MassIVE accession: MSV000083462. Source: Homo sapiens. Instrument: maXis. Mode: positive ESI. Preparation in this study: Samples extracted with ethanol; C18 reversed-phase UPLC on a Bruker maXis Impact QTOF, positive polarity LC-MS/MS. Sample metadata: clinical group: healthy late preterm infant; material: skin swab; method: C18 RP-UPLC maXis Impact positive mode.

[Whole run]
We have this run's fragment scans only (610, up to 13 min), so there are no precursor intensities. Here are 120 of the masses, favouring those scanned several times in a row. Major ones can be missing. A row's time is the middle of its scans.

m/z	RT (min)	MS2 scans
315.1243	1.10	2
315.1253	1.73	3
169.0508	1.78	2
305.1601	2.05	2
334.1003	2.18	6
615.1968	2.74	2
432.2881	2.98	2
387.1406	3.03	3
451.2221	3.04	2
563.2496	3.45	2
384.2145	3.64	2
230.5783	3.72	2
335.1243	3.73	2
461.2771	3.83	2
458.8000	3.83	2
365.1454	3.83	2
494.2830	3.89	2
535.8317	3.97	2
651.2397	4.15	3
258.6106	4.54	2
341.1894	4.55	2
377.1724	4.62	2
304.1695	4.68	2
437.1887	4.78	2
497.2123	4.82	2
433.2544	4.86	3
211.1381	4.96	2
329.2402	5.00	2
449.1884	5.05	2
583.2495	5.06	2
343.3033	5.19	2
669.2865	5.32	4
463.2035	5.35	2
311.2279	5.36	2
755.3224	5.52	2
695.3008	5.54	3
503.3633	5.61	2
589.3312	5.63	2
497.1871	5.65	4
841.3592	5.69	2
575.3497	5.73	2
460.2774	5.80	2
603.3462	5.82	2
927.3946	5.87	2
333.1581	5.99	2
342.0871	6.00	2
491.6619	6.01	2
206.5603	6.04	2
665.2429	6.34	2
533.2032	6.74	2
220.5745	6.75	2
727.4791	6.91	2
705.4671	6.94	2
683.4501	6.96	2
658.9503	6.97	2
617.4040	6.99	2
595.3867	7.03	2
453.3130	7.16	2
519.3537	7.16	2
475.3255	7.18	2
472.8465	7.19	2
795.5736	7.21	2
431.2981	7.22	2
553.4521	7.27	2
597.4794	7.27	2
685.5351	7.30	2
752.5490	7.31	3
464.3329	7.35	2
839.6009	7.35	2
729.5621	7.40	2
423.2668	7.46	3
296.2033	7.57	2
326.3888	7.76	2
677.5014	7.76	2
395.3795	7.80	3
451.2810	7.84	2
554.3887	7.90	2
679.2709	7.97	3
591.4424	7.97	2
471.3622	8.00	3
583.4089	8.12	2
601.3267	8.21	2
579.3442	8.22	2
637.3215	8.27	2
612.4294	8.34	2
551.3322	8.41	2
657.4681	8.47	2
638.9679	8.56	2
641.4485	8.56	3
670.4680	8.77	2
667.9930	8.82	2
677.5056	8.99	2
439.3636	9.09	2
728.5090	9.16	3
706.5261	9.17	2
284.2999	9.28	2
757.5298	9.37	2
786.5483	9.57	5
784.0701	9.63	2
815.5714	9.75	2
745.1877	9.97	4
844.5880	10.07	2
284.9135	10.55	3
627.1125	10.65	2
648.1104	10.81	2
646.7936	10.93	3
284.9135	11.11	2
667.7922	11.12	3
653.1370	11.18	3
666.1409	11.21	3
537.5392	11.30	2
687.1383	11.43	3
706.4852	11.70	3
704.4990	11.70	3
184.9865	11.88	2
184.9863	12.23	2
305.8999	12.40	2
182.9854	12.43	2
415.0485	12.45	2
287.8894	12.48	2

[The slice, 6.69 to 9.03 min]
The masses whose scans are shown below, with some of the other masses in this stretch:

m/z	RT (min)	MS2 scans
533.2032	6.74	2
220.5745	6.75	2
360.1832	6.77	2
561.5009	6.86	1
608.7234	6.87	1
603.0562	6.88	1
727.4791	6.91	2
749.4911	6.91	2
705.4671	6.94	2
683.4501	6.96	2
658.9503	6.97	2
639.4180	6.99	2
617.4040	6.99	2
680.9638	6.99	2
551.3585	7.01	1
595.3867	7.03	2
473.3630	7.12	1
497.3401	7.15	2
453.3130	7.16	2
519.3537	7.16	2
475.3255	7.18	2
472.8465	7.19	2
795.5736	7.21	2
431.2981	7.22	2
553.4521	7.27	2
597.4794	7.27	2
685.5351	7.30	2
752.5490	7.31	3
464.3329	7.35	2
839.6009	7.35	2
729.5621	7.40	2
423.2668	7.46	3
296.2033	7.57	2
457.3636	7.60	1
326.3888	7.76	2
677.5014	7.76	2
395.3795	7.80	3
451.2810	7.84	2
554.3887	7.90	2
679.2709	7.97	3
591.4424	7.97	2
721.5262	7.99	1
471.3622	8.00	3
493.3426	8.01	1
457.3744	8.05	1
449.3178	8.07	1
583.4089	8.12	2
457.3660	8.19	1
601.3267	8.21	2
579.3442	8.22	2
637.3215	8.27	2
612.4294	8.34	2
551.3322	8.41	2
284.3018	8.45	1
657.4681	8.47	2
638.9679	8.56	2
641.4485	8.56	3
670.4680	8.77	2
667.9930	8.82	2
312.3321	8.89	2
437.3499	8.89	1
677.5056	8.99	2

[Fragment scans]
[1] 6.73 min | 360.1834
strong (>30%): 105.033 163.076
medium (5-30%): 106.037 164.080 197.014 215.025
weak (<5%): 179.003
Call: Tentative composition C20H26NO5+. This ion alone may not settle the call. Estimated probability 0.72.
Peak formulas, by exact mass: m/z 163.076 C10H11O2+; m/z 105.033 C7H5O+

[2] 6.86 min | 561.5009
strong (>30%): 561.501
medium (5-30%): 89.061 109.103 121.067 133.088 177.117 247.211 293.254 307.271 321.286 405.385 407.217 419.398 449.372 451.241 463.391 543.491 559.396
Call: Neutral losses: H2O to 543.491. Low-mass fragments fit 109.103 C8H13+, 89.061 C4H9O2+. Commonly read as 89.061 (polyethylene glycol unit), though other structures fit.

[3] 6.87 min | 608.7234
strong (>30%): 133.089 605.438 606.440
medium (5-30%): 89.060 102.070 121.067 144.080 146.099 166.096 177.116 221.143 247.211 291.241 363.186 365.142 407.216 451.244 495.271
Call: Low-mass fragments fit 89.060 C4H9O2+. Commonly read as 89.060 (polyethylene glycol unit), though other structures fit.

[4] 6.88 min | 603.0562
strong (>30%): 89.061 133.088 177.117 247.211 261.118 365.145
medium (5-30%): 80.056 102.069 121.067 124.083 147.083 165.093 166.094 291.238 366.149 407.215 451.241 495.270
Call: Low-mass fragments fit 89.061 C4H9O2+. Commonly read as 89.061 (polyethylene glycol unit), though other structures fit.

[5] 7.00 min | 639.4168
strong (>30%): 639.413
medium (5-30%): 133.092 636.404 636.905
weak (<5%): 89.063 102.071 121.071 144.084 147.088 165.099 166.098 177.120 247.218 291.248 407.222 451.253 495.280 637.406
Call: Tentative composition C33H60NaO10+. This scan alone may not settle the call.

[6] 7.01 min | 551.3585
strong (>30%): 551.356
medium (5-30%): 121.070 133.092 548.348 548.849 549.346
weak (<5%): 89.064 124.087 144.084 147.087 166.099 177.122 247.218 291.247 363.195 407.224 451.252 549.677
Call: Tentative composition C29H52NaO8+. This ion alone may not settle the call.

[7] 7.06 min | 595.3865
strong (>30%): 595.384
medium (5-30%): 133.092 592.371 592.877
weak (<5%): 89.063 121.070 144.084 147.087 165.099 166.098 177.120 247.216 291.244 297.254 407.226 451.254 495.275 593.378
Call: Tentative composition C31H56NaO9+. This scan alone may not settle the call.

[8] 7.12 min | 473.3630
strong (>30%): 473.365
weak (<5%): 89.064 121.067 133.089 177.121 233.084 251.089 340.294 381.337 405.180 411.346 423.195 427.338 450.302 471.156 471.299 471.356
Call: Tentative composition C30H49O4+. This scan alone may not settle the call.

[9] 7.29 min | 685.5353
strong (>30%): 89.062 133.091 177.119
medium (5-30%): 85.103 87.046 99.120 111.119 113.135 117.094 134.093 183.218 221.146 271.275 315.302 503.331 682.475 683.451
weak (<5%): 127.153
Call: Low-mass fragments fit 111.119 C8H15+, 85.103 C6H13+.

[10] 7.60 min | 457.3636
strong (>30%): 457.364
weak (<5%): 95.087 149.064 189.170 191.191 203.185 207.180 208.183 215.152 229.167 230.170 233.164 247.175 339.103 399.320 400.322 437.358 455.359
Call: Neutral losses: HF to 437.358. Low-mass fragments fit 95.087 C7H11+.

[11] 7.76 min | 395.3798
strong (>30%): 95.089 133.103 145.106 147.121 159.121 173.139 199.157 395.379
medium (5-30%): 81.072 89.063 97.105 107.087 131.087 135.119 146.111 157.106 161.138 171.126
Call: Low-mass fragments fit 135.119 C10H15+, 107.087 C8H11+, 81.072 C6H9+.

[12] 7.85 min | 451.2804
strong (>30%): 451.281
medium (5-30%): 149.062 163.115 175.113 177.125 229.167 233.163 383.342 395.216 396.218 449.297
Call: Tentative composition C27H40NaO4+. This ion alone may not settle the call.

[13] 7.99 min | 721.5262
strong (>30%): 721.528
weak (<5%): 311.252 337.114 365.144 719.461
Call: Tentative composition C40H74NaO9+. This ion alone may not settle the call.

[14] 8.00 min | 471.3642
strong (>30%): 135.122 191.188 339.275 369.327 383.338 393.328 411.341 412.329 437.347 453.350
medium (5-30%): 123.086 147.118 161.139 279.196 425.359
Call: Neutral losses: CH2O2 to 425.359, C2H4O2 to 411.341.

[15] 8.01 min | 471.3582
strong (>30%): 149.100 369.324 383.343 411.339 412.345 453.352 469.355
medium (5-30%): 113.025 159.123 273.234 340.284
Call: Tentative composition C29H47N2O3+. This scan alone may not settle the call. Estimated probability 0.79.
Peak formulas, by exact mass: m/z 453.352 C29H45N2O2+; m/z 411.339 C27H43N2O+; m/z 383.343 C26H43N2+; m/z 340.284 C20H38NO3+; m/z 273.234 C18H29N2+; m/z 113.025 C5H5O3+

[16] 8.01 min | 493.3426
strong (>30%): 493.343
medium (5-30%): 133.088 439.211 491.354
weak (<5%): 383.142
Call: Tentative composition C29H46N2NaO3+. This ion alone may not settle the call.

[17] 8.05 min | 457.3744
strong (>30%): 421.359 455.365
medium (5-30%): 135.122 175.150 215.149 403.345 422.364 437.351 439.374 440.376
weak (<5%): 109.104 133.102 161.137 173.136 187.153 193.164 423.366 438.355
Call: Formula candidates: C24H49N4O4+ 0.14.

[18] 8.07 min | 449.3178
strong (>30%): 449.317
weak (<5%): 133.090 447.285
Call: Tentative composition C29H46KO+. This ion alone may not settle the call.

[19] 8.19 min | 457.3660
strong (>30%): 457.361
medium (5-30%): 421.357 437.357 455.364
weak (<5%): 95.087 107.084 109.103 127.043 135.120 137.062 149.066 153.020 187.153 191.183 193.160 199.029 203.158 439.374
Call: Neutral losses: HF to 437.357. Low-mass fragments fit 109.103 C8H13+, 95.087 C7H11+.

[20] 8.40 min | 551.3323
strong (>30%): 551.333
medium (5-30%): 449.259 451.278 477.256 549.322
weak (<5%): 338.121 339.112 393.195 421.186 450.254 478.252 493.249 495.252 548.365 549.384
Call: Tentative composition C33H44FN2O4+. This scan alone may not settle the call. Estimated probability 0.71.
Peak formulas, by exact mass: m/z 551.333 precursor; m/z 493.249 C29H34FN2O4+; m/z 477.256 C29H34FN2O3+; m/z 421.186 C26H26FO4+; m/z 339.112 C19H16FN2O3+; m/z 338.121 C20H17FNO3+
Chance of each structure for C33H43FN2O4 [M+H]+: Cc1nc2c(cc(C3CCC(C)(C)CC3)n2C)c(-c2cc(F)c3c(c2C)CCCO3)c1C(OC(C)(C)C)C(=O)O (0.27); other (0.73)

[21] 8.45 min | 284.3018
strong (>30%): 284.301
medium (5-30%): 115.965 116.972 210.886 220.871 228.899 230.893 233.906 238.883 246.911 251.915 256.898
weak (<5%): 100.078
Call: Likely inorganic or metal-containing ion. This scan alone may not settle the call. Estimated probability 0.75.

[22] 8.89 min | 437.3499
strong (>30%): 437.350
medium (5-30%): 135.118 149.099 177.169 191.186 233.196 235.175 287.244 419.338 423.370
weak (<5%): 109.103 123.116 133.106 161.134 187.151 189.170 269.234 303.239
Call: Neutral losses: H2O to 419.338. Low-mass fragments fit 135.118 C10H15+, 109.103 C8H13+.

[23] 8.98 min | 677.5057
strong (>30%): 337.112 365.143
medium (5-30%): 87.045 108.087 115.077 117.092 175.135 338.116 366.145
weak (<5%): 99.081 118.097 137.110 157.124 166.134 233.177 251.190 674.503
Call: Tentative composition C37H70N2NaO7+. This scan alone may not settle the call.

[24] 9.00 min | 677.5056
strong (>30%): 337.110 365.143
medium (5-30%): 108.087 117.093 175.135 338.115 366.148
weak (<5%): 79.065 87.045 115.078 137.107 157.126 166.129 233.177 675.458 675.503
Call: Tentative composition C37H70N2NaO7+. This scan alone may not settle the call.

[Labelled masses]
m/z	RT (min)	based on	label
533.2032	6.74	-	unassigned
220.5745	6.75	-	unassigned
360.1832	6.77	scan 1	tentatively C20H26NO5+
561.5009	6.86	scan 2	unassigned
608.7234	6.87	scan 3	unassigned
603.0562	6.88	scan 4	unassigned
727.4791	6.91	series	likely a PEG-type polymer or detergent, in a series with steps of C2H4O
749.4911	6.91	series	likely a PEG-type polymer or detergent, in a series with steps of C2H4O
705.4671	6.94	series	likely a PEG-type polymer or detergent, in a series with steps of C2H4O
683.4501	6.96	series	likely a PEG-type polymer or detergent, in a series with steps of C2H4O
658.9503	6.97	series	likely a PEG-type polymer or detergent, in a series with steps of C2H4O
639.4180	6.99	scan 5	tentatively C33H60NaO10+
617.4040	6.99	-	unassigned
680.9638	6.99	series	likely a PEG-type polymer or detergent, in a series with steps of C2H4O
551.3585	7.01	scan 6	tentatively C29H52NaO8+
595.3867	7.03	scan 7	tentatively C31H56NaO9+
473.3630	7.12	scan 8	tentatively C30H49O4+
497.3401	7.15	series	likely a PEG-type polymer or detergent, in a series with steps of C2H4O
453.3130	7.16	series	likely a PEG-type polymer or detergent, in a series with steps of C2H4O
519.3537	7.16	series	likely a PEG-type polymer or detergent, in a series with steps of C2H4O
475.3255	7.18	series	likely a PEG-type polymer or detergent, in a series with steps of C2H4O
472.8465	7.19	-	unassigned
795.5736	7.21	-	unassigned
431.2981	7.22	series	likely a PEG-type polymer or detergent, in a series with steps of C2H4O
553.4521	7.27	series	likely a PEG-type polymer or detergent, in a series with steps of C2H4O
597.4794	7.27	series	likely a PEG-type polymer or detergent, in a series with steps of C2H4O
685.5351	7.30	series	likely a PEG-type polymer or detergent, in a series with steps of C2H4O
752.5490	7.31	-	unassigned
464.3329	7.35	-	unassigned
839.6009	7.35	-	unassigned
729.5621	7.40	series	likely a PEG-type polymer or detergent, in a series with steps of C2H4O
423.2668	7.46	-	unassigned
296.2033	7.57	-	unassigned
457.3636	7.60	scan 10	unassigned
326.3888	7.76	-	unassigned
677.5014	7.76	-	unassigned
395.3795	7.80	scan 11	unassigned
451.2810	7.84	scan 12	tentatively C27H40NaO4+
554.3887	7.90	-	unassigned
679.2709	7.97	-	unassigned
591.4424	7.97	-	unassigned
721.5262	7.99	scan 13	tentatively C40H74NaO9+
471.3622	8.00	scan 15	tentatively C29H47N2O3+
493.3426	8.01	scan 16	tentatively C29H46N2NaO3+
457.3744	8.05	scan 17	unassigned
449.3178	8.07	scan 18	tentatively C29H46KO+
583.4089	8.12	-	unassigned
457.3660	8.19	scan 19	unassigned
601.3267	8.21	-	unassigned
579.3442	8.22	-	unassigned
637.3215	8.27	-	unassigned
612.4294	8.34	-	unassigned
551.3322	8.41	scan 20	tentatively C33H44FN2O4+
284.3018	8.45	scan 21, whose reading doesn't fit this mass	unassigned
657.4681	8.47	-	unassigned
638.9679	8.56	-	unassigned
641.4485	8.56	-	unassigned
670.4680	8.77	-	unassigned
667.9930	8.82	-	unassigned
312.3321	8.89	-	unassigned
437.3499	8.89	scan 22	unassigned
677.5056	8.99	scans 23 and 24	tentatively C37H70N2NaO7+